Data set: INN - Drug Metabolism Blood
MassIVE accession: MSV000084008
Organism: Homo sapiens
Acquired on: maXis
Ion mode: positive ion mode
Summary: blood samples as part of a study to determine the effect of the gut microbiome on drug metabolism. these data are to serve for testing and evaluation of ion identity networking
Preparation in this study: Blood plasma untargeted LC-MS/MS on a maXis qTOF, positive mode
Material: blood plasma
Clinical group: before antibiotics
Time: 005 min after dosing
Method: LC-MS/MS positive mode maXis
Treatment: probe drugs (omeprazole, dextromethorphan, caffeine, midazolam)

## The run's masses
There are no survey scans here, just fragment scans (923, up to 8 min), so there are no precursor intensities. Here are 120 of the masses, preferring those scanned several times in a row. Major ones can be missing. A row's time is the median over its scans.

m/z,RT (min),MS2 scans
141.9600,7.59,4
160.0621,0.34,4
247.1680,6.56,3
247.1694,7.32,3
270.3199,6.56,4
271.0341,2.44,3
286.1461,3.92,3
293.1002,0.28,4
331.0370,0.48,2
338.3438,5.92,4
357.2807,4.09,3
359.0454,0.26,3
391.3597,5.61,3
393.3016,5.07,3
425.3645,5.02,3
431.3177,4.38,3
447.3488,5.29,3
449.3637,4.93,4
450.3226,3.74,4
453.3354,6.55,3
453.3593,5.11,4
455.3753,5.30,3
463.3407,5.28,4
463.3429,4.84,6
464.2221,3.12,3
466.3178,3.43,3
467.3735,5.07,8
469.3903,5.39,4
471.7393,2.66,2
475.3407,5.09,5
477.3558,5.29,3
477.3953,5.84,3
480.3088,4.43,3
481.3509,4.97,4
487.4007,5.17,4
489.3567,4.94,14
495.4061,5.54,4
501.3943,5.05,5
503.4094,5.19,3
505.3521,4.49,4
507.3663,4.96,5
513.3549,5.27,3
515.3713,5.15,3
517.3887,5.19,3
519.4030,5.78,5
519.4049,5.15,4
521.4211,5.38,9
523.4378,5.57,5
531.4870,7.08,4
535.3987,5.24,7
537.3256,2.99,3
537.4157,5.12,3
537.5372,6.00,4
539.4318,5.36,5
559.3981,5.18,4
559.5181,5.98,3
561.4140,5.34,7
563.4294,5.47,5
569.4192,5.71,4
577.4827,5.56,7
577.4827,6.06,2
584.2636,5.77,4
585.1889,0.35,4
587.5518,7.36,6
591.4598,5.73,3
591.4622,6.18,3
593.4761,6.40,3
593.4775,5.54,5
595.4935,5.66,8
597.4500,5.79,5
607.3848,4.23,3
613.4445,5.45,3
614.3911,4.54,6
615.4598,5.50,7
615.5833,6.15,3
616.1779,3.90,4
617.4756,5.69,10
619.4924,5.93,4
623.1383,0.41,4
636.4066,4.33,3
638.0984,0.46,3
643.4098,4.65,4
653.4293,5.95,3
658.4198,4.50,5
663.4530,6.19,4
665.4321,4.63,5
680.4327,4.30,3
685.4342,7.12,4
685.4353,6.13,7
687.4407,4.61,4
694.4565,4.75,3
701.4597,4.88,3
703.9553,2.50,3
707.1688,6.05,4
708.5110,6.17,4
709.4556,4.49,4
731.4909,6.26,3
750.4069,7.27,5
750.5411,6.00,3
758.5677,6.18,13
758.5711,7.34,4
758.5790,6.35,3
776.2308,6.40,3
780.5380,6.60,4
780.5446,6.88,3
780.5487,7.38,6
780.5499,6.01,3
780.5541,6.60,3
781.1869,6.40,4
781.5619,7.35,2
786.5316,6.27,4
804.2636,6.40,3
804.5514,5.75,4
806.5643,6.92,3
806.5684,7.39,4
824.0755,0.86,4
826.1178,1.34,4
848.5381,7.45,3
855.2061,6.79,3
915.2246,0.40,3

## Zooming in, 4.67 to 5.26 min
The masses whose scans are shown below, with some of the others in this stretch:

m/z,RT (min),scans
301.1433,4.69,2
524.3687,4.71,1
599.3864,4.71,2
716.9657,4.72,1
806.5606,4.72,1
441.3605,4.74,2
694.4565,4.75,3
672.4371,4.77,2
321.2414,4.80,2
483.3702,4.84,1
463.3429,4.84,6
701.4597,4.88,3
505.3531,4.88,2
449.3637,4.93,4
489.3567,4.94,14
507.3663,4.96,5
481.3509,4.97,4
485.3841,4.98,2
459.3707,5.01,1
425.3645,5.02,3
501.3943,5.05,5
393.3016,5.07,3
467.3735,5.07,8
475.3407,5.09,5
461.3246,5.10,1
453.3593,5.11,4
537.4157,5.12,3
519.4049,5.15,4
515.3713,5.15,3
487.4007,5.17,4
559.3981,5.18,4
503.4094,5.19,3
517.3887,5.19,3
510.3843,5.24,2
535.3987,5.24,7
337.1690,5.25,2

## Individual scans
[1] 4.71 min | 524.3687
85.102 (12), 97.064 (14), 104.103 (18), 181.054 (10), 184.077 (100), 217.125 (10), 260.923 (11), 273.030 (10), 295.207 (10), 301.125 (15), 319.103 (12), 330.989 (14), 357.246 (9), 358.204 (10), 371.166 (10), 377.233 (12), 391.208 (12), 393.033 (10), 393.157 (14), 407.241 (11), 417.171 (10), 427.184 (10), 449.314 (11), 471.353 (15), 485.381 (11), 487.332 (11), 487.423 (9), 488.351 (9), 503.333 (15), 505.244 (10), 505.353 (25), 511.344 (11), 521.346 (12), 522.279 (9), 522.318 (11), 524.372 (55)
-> The ion is C26H55NO7P+. A better scan would help confirm this.

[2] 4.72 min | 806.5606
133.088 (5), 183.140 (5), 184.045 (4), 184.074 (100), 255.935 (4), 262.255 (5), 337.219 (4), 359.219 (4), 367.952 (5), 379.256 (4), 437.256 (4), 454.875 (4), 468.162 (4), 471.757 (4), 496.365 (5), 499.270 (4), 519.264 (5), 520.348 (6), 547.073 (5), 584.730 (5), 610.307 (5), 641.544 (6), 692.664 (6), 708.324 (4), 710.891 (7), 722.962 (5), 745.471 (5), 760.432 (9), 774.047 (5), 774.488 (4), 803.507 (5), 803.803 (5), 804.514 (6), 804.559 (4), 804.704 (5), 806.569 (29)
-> Likely formula C46H80NO8P ([M+H]+, ion C46H81NO8P+). Likely class: Glycerophospholipids. A better scan would help confirm this.
Fragment ions:
  806.569: C46H81NO8P+ (precursor)
  262.255: C18H32N+
  183.140: C11H19O2+

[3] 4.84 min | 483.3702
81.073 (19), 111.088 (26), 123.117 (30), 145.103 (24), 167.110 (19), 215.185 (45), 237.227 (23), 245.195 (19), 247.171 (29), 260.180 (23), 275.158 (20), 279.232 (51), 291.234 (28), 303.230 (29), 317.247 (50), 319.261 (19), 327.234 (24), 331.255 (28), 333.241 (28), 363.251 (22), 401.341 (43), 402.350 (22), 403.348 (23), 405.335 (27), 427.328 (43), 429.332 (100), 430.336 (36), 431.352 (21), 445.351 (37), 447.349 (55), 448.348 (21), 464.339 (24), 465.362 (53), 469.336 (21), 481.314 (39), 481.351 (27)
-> Losses from the precursor: H2O to 465.362, 2 H2O to 447.349. Low-mass fragments fit 123.117 C9H15+. Ranked ion formulas (unconfirmed): C29H47N4O2+, score 0.12. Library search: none.

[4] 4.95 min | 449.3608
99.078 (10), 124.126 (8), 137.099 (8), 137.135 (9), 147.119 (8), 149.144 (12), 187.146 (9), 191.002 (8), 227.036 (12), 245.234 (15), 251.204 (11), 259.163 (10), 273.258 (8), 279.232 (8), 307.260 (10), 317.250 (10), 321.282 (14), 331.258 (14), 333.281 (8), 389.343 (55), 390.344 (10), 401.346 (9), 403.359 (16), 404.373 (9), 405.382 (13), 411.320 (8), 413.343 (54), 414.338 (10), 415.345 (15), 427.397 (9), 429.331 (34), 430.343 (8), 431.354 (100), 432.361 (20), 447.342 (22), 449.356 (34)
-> Best ion formula, uncertain: C28H49O4+. A better scan would help confirm this.
Fragment ions:
  431.354: C28H47O3+
  413.343: C28H45O2+
  403.359: C27H47O2+
  401.346: C27H45O2+
  389.343: C26H45O2+
  333.281: C22H37O2+
  321.282: C21H37O2+
  317.250: C21H33O2+
  307.260: C20H35O2+
  279.232: C18H31O2+
  273.258: C20H33+
  187.146: C14H19+

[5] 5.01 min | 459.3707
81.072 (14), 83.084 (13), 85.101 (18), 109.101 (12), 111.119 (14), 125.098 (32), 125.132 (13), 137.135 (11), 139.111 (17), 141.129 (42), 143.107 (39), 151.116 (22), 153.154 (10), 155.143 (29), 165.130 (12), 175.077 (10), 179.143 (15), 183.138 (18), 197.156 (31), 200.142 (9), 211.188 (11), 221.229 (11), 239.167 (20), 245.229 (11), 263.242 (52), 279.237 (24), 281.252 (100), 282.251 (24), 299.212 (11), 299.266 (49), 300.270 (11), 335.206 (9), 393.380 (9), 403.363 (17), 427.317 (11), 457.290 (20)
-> Low-mass fragments fit 125.132 C9H17+, 111.119 C8H15+, 85.101 C6H13+, 83.084 C6H11+. No confident formula. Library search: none.

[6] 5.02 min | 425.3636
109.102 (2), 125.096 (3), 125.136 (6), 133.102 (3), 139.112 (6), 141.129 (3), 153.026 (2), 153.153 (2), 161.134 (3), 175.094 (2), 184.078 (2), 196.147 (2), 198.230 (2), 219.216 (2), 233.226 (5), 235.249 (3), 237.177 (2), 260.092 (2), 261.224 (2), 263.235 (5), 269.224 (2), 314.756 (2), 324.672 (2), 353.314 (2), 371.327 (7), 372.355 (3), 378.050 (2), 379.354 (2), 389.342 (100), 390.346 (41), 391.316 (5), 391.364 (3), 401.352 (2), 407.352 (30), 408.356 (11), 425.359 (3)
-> Best ion formula, uncertain: C26H49O4+.
Fragment ions:
  425.359: C26H49O4+ (precursor)
  407.352: C26H47O3+
  389.342: C26H45O2+
  371.327: C26H43O+
  263.235: C18H31O+
  233.226: C17H29+
  139.112: C9H15O+

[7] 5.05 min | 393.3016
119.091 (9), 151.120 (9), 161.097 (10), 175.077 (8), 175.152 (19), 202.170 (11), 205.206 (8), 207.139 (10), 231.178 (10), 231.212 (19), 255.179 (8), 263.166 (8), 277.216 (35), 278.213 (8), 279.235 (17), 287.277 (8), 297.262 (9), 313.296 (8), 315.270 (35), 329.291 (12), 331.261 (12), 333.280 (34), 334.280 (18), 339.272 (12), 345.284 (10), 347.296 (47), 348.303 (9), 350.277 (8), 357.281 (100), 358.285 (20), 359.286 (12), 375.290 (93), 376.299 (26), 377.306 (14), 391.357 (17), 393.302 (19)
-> Best ion formula, uncertain: C24H41O4+.
Fragment ions:
  393.302: C24H41O4+ (precursor)
  375.290: C24H39O3+
  357.281: C24H37O2+
  347.296: C23H39O2+
  339.272: C24H35O+
  333.280: C22H37O2+
  331.261: C22H35O2+
  315.270: C22H35O+
  279.235: C18H31O2+
  277.216: C18H29O2+
  263.166: C16H23O3+
  231.212: C17H27+
  207.139: C13H19O2+
  175.077: C11H11O2+
  161.097: C11H13O+

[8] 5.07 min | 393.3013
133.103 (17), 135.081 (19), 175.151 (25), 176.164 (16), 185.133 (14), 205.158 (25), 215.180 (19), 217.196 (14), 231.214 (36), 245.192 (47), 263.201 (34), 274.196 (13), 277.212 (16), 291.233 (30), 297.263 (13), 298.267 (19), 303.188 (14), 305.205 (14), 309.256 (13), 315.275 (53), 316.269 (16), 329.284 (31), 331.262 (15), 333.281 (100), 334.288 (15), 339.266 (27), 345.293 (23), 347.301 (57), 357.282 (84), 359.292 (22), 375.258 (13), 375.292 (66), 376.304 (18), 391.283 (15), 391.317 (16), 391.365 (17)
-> The ion is C24H41O4+.
Fragment ions:
  375.292: C24H39O3+
  357.282: C24H37O2+
  339.266: C24H35O+
  333.281: C22H37O2+
  331.262: C22H35O2+
  329.284: C23H37O+
  309.256: C23H33+
  291.233: C19H31O2+
  263.201: C17H27O2+
  245.192: C17H25O+
  217.196: C16H25+
  215.180: C16H23+
  205.158: C14H21O+
  185.133: C14H17+
  135.081: C9H11O+
  133.103: C10H13+

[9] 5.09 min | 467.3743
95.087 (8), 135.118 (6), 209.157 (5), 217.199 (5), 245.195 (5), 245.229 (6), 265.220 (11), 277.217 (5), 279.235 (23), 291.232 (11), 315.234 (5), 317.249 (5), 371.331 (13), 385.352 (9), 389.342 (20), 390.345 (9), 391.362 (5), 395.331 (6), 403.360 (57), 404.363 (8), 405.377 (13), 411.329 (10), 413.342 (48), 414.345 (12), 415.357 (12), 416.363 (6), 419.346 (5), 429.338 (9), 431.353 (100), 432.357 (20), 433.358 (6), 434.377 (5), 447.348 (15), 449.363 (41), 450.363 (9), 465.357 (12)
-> Best ion formula, uncertain: C28H51O5+.
Fragment ions:
  449.363: C28H49O4+
  431.353: C28H47O3+
  413.342: C28H45O2+
  405.377: C27H49O2+
  403.360: C27H47O2+
  395.331: C28H43O+
  389.342: C26H45O2+
  371.331: C26H43O+
  291.232: C19H31O2+
  277.217: C18H29O2+
  245.229: C18H29+
  135.118: C10H15+
  95.087: C7H11+

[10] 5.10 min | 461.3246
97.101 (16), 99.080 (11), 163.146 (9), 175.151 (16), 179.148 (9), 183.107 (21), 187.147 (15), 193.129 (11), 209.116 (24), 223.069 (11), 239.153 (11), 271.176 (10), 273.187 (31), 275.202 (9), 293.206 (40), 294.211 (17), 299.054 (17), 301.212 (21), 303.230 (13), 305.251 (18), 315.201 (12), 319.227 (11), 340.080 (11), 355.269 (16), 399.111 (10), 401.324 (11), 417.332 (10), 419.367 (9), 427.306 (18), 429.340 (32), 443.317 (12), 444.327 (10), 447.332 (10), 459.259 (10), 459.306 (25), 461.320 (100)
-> Losses from the precursor: H2O to 443.317, CO2 to 417.332. Low-mass fragments fit 97.101 C7H13+. No confident formula. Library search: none.

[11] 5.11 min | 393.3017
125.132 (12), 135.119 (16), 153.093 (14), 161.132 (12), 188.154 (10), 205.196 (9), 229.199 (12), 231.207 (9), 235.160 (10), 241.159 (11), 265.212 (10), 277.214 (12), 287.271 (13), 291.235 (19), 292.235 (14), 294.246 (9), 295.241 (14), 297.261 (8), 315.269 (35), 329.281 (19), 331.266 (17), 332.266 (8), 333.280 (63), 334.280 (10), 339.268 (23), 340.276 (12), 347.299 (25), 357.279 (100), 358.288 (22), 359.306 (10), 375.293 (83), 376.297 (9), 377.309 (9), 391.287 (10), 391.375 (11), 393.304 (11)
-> Best ion formula, uncertain: C24H41O4+.
Fragment ions:
  393.304: C24H41O4+ (precursor)
  375.293: C24H39O3+
  357.279: C24H37O2+
  339.268: C24H35O+
  333.280: C22H37O2+
  331.266: C22H35O2+
  329.281: C23H37O+
  315.269: C22H35O+
  297.261: C22H33+
  295.241: C22H31+
  291.235: C19H31O2+
  287.271: C21H35+
  277.214: C18H29O2+
  205.196: C15H25+
  161.132: C12H17+
  153.093: C9H13O2+
  125.132: C9H17+

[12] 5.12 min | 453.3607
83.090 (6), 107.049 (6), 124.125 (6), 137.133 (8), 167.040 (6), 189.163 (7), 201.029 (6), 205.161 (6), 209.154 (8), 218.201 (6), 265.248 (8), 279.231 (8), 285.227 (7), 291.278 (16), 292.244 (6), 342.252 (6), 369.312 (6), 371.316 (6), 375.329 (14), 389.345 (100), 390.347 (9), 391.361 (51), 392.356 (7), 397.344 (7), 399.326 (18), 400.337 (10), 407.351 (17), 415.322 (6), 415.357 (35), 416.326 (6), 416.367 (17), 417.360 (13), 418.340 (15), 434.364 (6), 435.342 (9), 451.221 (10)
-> Best ion formula, uncertain: C27H49O5+. A better scan would help confirm this.
Fragment ions:
  435.342: C27H47O4+
  407.351: C26H47O3+
  399.326: C27H43O2+
  391.361: C26H47O2+
  389.345: C26H45O2+
  375.329: C25H43O2+
  371.316: C22H43O4+
  369.312: C26H41O+
  279.231: C18H31O2+
  209.154: C13H21O2+
  205.161: C14H21O+
  189.163: C14H21+
  137.133: C10H17+
  107.049: C7H7O+

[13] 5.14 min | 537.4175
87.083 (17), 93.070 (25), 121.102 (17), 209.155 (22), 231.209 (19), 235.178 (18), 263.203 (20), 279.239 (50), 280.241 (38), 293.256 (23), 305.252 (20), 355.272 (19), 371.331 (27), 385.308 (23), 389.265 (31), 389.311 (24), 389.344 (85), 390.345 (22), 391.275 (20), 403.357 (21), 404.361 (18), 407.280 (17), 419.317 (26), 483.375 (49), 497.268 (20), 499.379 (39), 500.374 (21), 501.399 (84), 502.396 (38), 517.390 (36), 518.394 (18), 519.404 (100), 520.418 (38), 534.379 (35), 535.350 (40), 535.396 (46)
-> Best ion formula, uncertain: C32H57O6+. A better scan would help confirm this.

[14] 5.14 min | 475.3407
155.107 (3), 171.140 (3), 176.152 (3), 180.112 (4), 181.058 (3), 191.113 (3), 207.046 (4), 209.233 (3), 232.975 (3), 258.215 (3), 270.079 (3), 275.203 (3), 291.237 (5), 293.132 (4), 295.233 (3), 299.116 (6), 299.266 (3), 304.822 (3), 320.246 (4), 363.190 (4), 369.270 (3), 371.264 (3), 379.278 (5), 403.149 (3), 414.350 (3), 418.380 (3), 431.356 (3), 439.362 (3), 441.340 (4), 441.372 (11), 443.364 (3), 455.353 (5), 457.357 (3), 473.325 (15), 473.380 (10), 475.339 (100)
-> Best ion formula, uncertain: C29H47O5+. A better scan would help confirm this.

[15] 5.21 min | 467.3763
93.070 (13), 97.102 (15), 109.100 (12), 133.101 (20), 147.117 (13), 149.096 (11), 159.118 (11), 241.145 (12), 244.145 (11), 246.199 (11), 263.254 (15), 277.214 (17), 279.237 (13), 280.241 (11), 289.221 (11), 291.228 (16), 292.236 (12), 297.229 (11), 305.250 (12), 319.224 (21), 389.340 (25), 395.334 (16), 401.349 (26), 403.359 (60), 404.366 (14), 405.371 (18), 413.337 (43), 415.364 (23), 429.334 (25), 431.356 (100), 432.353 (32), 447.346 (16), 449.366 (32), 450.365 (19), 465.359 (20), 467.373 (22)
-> The ion is C28H51O5+. A better scan would help confirm this.
Fragment ions:
  467.373: C28H51O5+ (precursor)
  449.366: C28H49O4+
  431.356: C28H47O3+
  413.337: C28H45O2+
  405.371: C27H49O2+
  403.359: C27H47O2+
  395.334: C28H43O+
  389.340: C26H45O2+
  305.250: C20H33O2+
  277.214: C18H29O2+
  241.145: C13H21O4+
  159.118: C12H15+
  149.096: C10H13O+
  147.117: C11H15+
  133.101: C10H13+
  109.100: C8H13+
  97.102: C7H13+
  93.070: C7H9+

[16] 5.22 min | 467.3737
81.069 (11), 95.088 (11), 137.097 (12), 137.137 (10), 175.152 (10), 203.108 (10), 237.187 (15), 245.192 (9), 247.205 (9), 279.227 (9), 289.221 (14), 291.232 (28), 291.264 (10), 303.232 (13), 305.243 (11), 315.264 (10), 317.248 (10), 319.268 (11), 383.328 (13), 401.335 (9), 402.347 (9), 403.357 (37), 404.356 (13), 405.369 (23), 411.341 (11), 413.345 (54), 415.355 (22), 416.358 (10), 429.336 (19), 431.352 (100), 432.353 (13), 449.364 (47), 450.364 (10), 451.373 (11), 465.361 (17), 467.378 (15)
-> Best ion formula, uncertain: C28H51O5+.
Fragment ions:
  467.378: C28H51O5+ (precursor)
  449.364: C28H49O4+
  431.352: C28H47O3+
  413.345: C28H45O2+
  405.369: C27H49O2+
  403.357: C27H47O2+
  383.328: C27H43O+
  291.232: C19H31O2+
  247.205: C17H27O+
  245.192: C17H25O+
  237.187: C15H25O2+
  203.108: C13H15O2+
  137.097: C9H13O+
  81.069: C6H9+

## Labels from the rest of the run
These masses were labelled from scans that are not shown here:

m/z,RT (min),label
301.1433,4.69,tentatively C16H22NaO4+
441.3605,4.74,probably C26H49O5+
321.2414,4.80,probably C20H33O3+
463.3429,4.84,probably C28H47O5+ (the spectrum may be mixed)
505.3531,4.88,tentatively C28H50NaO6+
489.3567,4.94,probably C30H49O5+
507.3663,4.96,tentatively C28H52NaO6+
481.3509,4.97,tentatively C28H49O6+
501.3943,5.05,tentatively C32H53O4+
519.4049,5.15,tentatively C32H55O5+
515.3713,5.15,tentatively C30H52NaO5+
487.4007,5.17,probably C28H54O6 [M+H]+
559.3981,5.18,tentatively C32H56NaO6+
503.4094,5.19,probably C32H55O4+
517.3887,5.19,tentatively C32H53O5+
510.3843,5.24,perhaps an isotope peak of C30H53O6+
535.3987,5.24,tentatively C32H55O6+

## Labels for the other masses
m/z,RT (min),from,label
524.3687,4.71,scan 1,probably C26H55NO7P+
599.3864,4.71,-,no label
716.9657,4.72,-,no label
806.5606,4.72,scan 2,probably C46H80NO8P [M+H]+
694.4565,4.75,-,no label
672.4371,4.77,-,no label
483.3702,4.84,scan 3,no label
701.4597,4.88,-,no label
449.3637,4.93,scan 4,tentatively C28H49O4+
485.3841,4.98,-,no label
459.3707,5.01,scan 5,no label
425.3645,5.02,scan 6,tentatively C26H49O4+
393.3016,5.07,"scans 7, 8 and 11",tentatively C24H41O4+
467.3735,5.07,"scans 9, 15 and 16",tentatively C28H51O5+
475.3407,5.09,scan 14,tentatively C29H47O5+
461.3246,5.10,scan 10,no label
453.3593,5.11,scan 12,tentatively C27H49O5+
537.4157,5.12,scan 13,tentatively C32H57O6+
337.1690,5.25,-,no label